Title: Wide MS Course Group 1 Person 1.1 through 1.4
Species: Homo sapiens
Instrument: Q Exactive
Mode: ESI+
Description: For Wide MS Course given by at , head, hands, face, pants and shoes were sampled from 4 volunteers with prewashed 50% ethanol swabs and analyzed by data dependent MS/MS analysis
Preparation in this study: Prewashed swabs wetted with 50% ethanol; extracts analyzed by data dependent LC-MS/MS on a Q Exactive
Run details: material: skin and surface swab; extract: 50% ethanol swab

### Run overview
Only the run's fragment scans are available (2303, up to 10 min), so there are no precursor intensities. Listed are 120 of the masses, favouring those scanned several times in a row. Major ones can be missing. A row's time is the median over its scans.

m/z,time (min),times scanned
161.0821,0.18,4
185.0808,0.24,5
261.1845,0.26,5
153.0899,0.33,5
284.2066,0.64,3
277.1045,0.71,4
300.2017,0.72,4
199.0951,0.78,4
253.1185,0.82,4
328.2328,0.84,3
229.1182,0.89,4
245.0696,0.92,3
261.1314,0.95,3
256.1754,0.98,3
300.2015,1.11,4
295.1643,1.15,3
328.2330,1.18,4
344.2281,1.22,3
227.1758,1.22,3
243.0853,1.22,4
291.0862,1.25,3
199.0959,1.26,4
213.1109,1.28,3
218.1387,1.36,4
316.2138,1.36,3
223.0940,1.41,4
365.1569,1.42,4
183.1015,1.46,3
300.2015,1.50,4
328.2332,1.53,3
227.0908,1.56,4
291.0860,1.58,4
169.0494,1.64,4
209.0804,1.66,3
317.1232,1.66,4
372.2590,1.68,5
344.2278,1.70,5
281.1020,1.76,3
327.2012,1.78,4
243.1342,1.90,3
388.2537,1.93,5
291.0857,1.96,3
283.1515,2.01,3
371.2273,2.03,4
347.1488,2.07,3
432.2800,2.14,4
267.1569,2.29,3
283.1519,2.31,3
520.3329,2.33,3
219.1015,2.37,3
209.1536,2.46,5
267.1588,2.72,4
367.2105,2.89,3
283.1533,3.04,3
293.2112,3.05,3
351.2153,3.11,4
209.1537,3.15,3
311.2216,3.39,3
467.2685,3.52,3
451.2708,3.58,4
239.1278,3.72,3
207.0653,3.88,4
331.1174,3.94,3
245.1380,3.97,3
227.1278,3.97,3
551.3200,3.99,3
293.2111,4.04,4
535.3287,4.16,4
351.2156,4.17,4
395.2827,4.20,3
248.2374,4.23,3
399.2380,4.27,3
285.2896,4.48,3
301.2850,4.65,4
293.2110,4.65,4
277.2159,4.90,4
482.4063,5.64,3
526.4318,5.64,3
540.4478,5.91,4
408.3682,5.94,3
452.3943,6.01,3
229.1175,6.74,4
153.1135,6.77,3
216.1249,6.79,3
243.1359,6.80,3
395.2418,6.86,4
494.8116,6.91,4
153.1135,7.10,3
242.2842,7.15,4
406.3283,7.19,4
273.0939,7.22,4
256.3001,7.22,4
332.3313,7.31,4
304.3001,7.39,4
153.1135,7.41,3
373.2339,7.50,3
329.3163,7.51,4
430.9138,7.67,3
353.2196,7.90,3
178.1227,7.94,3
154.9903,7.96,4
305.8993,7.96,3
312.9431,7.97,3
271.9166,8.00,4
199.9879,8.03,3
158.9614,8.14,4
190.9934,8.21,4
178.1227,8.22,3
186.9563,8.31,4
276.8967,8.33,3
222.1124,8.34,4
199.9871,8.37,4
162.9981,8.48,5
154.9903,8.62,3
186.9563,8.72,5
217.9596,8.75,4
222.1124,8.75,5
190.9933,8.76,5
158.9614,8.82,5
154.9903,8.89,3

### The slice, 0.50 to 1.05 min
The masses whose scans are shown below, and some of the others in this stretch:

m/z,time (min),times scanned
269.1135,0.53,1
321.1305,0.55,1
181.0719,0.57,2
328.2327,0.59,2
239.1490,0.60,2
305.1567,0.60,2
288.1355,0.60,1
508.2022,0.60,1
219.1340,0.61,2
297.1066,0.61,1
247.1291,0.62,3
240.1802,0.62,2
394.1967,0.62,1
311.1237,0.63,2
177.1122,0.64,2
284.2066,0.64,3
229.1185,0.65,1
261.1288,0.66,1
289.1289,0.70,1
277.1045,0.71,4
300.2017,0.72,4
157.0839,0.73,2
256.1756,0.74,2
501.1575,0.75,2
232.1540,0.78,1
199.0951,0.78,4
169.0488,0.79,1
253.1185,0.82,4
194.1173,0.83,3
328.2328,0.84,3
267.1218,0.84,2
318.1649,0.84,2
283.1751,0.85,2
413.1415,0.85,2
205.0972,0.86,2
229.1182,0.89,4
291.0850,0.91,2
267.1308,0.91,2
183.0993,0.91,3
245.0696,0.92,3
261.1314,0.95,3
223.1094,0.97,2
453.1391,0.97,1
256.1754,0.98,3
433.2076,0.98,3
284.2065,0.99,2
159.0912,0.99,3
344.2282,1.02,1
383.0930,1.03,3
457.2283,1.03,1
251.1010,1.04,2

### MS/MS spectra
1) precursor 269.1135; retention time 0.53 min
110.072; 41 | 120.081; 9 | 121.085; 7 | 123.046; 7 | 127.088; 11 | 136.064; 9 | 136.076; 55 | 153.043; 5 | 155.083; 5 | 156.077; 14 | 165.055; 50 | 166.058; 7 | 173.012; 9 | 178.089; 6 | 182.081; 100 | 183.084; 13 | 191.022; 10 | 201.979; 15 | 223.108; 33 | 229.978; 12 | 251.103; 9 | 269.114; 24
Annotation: [M+H]+ of C12H16N2O5; probably Ser-Tyr, NC(CO)C(=O)NC(Cc1ccc(O)cc1)C(=O)O or a near isomer. Class: Carboxylic acids and derivatives.
Assigned peaks: 120.081 C8H10N+; 136.076 C8H10NO+; 165.055 C9H9O3+; 182.081 C9H12NO3+; 223.108 C11H15N2O3+; 251.103 C12H15N2O4+; 269.114 precursor
Possible structures for C12H16N2O5 [M+H]+ (probability): Ser-Tyr, NC(CO)C(=O)NC(Cc1ccc(O)cc1)C(=O)O, p=41%; not listed, p=59%

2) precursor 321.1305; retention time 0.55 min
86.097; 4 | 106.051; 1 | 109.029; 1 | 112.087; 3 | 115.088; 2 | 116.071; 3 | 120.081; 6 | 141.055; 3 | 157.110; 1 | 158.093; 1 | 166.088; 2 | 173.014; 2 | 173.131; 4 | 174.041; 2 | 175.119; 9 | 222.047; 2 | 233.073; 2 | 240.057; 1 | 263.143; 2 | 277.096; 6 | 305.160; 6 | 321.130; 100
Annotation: Low-mass fragments fit 141.055 C7H9O3+, 120.081 C8H10N+, 116.071 C5H10NO2+, 86.097 C5H12N+. Commonly read as 120.081 (phenylalanine immonium), 86.097 (leucine or isoleucine immonium), though other structures fit.

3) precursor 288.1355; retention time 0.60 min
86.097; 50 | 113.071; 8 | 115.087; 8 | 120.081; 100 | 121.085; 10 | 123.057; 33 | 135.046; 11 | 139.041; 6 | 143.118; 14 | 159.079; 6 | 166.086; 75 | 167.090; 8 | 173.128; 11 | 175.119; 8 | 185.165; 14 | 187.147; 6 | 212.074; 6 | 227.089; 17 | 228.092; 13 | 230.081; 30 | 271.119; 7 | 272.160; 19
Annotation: Candidate ion formulas, none certain: C14H23ClNO3+ 0.12. Low-mass fragments fit 120.081 C8H10N+, 115.087 C5H11N2O+, 113.071 C5H9N2O+, 86.097 C5H12N+. Commonly read as 120.081 (phenylalanine immonium), 86.097 (leucine or isoleucine immonium), though other structures fit.

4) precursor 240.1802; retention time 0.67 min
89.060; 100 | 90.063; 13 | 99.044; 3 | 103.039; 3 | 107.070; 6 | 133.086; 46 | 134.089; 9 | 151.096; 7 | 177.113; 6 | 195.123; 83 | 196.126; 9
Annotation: [M+NH4]+ of C10H22O5, probably 3,6,9,12-Tetraoxatetradecan-1-ol, CCOCCOCCOCCOCCO. Class: Organooxygen compounds.
Assigned peaks: 89.060 C4H9O2+; 107.070 C4H11O3+ (piece *OCCOCCO); 151.096 C6H15O4+ (piece *OCCOCCOCCO); 177.113 C8H17O4+; 195.123 C8H19O5+
Possible structures for C10H22O5 [M+NH4]+ (probability): 3,6,9,12-Tetraoxatetradecan-1-ol, CCOCCOCCOCCOCCO, p=72%; not listed, p=28%

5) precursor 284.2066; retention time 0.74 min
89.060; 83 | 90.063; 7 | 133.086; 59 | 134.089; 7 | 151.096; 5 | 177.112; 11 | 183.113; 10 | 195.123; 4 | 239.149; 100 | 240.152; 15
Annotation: Tentatively 3,6,9,12,15-Pentaoxaheptadecan-1-ol, CCOCCOCCOCCOCCOCCO (C12H26O6, [M+NH4]+). Class: Organooxygen compounds.
Assigned peaks: 89.060 C4H9O2+; 151.096 C6H15O4+; 239.149 C10H23O6+
Possible structures for C12H26O6 [M+NH4]+ (probability): 3,6,9,12,15-Pentaoxaheptadecan-1-ol, CCOCCOCCOCCOCCOCCO, p=55%; not listed, p=45%

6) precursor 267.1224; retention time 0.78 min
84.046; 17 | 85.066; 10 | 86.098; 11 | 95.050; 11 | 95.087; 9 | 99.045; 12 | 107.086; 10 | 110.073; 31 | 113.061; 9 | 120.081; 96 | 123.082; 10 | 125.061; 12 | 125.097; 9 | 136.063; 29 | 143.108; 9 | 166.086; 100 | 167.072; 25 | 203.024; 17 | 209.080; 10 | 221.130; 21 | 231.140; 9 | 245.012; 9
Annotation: Low-mass fragments fit 120.081 C8H10N+. Commonly read as 120.081 (phenylalanine immonium), though other structures fit.

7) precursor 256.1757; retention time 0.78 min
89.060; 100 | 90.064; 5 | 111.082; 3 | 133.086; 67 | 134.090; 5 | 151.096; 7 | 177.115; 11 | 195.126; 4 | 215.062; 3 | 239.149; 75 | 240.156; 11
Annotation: [M+NH4]+ of C10H22O6, probably pentaethylene glycol, OCCOCCOCCOCCOCCO.
Assigned peaks: 89.060 C4H9O2+ (piece *CCOCCO); 151.096 C6H15O4+ (piece *OCCOCCOCCO); 239.149 C10H23O6+
Possible structures for C10H22O6 [M+NH4]+ (probability): pentaethylene glycol, OCCOCCOCCOCCOCCO, p=90%; not listed, p=10%

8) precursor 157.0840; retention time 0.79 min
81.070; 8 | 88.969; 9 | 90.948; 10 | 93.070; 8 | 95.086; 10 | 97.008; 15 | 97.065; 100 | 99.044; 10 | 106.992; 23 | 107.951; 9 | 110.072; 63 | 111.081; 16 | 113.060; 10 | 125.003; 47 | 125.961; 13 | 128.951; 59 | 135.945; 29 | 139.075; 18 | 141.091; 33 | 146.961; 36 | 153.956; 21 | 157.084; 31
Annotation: Best ion formula, uncertain: C6H14NaO3+. This spectrum alone may not be enough to confirm it. Much of the strong signal is not assigned to this ion.

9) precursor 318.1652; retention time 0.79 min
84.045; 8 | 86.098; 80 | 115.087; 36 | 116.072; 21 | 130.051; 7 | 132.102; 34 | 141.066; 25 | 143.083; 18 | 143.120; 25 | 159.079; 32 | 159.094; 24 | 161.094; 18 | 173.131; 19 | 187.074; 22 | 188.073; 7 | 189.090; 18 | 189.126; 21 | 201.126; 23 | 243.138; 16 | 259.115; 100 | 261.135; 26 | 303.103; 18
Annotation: Ion C13H24N3O6+, likely [M+H]+ of C13H23N3O6; structure open. This scan alone may not settle the call.
Assigned peaks: 84.045 C4H6NO+; 115.087 C5H11N2O+; 132.102 C6H14NO2+; 141.066 C6H9N2O2+; 159.079 C9H9N3+•; 161.094 C9H11N3+•; 189.090 C10H11N3O+•; 189.126 C11H15N3+•; 201.126 C12H15N3+•; 259.115 C10H17N3O5+•

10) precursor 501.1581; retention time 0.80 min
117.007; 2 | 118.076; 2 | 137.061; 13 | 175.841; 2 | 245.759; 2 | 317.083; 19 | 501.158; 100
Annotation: Best ion formula, uncertain: C20H30NaO13+.
Assigned peaks: 317.083 C11H18NaO9+; 501.158 precursor
Possible structures for C20H30O13 [M+Na]+ (probability): Kelampayoside A, COc1cc(OC2OC(COC3OCC(O)(CO)C3O)C(O)C(O)C2O)cc(OC)c1OC, p=16%; not listed, p=84%

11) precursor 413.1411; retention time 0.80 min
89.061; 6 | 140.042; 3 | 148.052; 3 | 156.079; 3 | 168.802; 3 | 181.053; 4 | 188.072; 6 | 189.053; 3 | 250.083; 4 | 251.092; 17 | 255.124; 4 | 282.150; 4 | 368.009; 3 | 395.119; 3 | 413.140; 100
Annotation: Composition C17H26NaO10+; not identified further. This scan alone may not settle the call.

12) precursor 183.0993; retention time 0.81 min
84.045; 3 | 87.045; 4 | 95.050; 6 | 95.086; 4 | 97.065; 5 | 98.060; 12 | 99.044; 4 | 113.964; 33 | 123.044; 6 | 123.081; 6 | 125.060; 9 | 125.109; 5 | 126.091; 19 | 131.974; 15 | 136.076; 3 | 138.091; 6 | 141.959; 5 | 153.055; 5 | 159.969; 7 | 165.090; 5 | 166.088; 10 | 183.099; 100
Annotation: Composition C6H11N6O+; not identified further.

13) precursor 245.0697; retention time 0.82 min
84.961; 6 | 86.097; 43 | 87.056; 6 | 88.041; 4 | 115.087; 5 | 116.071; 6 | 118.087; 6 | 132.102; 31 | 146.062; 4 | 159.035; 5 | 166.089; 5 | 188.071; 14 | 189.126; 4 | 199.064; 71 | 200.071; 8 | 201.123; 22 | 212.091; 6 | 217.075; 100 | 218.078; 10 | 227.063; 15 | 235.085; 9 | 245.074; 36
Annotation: Likely metal adduct ion. This scan alone may not settle the call.

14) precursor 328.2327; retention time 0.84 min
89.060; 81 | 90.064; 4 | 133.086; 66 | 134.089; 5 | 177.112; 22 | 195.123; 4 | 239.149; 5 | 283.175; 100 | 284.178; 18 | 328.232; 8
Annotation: Tentatively CCOCCOCCOCCOCCOCCOCCO (C14H30O7, [M+NH4]+).
Assigned peaks: 89.060 C4H9O2+; 177.112 C8H17O4+; 195.123 C8H19O5+; 239.149 C10H23O6+; 283.175 C12H27O7+; 328.232 precursor
Possible structures for C14H30O7 [M+NH4]+ (probability): CCOCCOCCOCCOCCOCCOCCO, p=62%; not listed, p=38%

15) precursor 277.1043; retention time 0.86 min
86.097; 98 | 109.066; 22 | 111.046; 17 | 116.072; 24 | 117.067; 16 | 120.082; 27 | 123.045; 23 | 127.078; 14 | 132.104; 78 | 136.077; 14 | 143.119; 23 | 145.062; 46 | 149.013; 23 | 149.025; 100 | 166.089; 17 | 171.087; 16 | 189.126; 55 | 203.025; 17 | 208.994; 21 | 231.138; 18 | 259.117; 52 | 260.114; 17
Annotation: Appears at about the same time as scan 7, and the two masses fit one molecule, C10H22O6, as [M+NH4]+ there and [M+K]+ here. Going by this scan only: Precursor loses C5H8O4 to 145.062. Low-mass fragments fit 123.045 C7H7O2+, 86.097 C5H12N+. Commonly read as 86.097 (leucine or isoleucine immonium), though other structures fit.

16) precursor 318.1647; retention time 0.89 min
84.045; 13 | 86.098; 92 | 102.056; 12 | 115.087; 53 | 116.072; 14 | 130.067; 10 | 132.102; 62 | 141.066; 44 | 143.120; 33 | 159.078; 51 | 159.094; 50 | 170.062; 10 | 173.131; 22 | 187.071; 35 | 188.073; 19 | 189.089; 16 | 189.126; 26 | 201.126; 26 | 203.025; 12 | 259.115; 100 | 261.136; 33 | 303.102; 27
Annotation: Ion C13H24N3O6+, likely [M+H]+ of C13H23N3O6; structure open.

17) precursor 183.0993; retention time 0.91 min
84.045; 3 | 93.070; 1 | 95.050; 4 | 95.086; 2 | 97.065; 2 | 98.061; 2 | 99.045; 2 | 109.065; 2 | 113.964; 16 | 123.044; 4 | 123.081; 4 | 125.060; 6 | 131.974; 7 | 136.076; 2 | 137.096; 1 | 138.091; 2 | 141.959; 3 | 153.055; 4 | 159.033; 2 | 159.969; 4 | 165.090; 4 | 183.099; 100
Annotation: Low-mass fragments fit 136.076 C8H10NO+, 125.060 C7H9O2+, 123.044 C7H7O2+, 109.065 C7H9O+.

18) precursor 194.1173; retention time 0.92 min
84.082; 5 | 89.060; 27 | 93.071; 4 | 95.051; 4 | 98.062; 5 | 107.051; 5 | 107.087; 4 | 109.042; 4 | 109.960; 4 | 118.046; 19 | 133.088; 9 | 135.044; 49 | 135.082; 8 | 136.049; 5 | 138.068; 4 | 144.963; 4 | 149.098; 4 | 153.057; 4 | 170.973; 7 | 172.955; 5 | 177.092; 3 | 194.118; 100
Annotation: Ion C11H16NO2+, likely [M+H]+ of C11H15NO2; structure open.
Assigned peaks: 135.044 C8H7O2+; 194.118 precursor

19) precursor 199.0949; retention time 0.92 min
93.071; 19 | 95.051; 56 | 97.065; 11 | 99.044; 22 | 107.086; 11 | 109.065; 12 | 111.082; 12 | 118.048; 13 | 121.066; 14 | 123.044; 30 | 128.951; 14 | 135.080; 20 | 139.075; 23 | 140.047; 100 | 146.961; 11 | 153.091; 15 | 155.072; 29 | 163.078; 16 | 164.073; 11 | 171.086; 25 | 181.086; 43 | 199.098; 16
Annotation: Low-mass fragments fit 135.080 C9H11O+, 123.044 C7H7O2+, 109.065 C7H9O+, 107.086 C8H11+, 99.044 C5H7O2+.

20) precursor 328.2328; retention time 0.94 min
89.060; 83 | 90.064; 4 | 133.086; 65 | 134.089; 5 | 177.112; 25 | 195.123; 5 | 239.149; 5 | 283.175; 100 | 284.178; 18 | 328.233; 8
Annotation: Tentatively CCOCCOCCOCCOCCOCCOCCO (C14H30O7, [M+NH4]+).
Assigned peaks: 89.060 C4H9O2+; 177.112 C8H17O4+; 195.123 C8H19O5+; 239.149 C10H23O6+; 283.175 C12H27O7+; 328.233 precursor
Possible structures for C14H30O7 [M+NH4]+ (probability): CCOCCOCCOCCOCCOCCOCCO, p=62%; not listed, p=38%

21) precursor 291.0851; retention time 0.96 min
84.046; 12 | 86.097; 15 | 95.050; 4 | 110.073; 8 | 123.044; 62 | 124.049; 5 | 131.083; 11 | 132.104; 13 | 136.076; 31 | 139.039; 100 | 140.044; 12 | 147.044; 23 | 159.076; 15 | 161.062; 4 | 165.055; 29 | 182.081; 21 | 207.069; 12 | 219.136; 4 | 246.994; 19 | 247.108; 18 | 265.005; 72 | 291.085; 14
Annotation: Low-mass fragments fit 159.076 C6H11N2O3+, 139.039 C7H7O3+, 136.076 C8H10NO+, 123.044 C7H7O2+, 86.097 C5H12N+. Commonly read as 136.076 (tyrosine immonium), though other structures fit.

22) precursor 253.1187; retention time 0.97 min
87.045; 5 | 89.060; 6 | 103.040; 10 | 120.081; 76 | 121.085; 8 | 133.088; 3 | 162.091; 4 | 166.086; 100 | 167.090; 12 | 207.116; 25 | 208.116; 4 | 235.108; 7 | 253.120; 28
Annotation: [M+H]+ of C12H16N2O4; probably Ser-phe, NC(CO)C(=O)NC(Cc1ccccc1)C(=O)O or a near isomer.
Assigned peaks: 87.045 C4H7O2+; 89.060 C4H9O2+; 120.081 C8H10N+; 162.091 C10H12NO+; 166.086 C9H12NO2+; 235.108 C12H15N2O3+; 253.120 precursor

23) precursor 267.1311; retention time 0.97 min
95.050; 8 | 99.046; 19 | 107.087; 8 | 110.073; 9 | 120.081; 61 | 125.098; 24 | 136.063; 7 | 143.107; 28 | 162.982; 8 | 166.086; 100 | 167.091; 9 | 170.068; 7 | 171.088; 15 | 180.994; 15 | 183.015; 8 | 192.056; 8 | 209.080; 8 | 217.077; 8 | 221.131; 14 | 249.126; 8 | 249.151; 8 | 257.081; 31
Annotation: Low-mass fragments fit 143.107 C8H15O2+.

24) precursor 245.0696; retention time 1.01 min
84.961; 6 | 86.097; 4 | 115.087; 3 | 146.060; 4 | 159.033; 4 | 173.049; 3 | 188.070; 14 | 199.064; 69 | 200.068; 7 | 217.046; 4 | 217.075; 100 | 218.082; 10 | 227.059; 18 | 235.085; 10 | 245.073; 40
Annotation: Likely metal adduct ion.

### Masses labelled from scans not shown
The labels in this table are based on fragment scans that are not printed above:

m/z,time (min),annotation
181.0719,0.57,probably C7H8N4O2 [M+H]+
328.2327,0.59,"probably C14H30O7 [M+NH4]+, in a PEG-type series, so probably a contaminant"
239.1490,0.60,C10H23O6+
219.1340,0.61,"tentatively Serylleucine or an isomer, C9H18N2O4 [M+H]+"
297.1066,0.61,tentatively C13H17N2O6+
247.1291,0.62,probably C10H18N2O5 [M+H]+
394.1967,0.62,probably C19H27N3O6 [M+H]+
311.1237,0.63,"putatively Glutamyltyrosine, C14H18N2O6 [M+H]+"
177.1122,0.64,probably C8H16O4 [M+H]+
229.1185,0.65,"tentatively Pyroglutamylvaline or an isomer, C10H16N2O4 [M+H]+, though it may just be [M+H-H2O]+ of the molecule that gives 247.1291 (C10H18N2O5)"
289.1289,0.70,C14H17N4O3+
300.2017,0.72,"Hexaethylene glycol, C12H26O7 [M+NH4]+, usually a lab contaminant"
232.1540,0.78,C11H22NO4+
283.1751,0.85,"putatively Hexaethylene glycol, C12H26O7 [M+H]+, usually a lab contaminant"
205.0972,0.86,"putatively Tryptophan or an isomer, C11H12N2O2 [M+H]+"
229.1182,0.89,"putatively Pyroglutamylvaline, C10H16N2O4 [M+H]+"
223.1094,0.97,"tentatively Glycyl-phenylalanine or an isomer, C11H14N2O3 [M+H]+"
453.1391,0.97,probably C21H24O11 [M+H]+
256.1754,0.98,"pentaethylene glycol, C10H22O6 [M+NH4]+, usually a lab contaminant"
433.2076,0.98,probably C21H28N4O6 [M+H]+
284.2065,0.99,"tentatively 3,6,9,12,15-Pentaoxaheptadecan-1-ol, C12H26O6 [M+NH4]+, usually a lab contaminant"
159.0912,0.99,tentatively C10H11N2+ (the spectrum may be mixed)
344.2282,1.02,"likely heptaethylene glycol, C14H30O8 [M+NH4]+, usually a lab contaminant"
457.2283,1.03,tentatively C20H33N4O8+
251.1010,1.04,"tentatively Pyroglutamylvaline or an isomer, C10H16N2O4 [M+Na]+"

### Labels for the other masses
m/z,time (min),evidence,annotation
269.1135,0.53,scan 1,"likely Ser-Tyr or an isomer, C12H16N2O5 [M+H]+"
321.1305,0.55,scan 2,unassigned
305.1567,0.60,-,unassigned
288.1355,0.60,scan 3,unassigned
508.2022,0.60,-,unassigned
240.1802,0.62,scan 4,"likely 3,6,9,12-Tetraoxatetradecan-1-ol, C10H22O5 [M+NH4]+, usually a lab contaminant"
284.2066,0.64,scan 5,"tentatively 3,6,9,12,15-Pentaoxaheptadecan-1-ol, C12H26O6 [M+NH4]+, usually a lab contaminant"
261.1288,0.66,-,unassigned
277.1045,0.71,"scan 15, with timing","probably [M+K]+ of the molecule that gives 256.1756 (likely pentaethylene glycol), usually a lab contaminant"
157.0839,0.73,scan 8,tentatively C6H14NaO3+ (the spectrum may be mixed)
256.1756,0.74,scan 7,"likely pentaethylene glycol, C10H22O6 [M+NH4]+, usually a lab contaminant"
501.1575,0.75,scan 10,tentatively C20H30NaO13+
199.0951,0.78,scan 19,unassigned
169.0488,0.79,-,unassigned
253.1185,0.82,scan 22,"likely Ser-phe or an isomer, C12H16N2O4 [M+H]+"
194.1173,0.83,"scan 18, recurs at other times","probably C11H15NO2 [M+H]+ (perhaps background, or a peak's tail)"
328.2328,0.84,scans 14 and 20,"tentatively CCOCCOCCOCCOCCOCCOCCO, C14H30O7 [M+NH4]+, usually a lab contaminant"
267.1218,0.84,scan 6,unassigned
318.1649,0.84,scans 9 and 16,probably C13H23N3O6 [M+H]+
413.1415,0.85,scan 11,probably C17H26NaO10+
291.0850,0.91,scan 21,unassigned
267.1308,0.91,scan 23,unassigned
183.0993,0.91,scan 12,probably C6H11N6O+
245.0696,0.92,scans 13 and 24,probably a metal adduct ion
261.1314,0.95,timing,"probably [M+Na]+ of the molecule that gives 256.1754 (pentaethylene glycol), usually a lab contaminant"
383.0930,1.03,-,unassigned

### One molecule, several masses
- At 0.74 min, 2 masses probably come from one molecule, likely pentaethylene glycol (C10H22O6), usually a lab contaminant: 256.1756 [M+NH4]+ and 277.1045 [M+K]+.
- At 0.98 min, 2 masses probably come from one molecule, pentaethylene glycol (C10H22O6), usually a lab contaminant: 256.1754 [M+NH4]+ and 261.1314 [M+Na]+.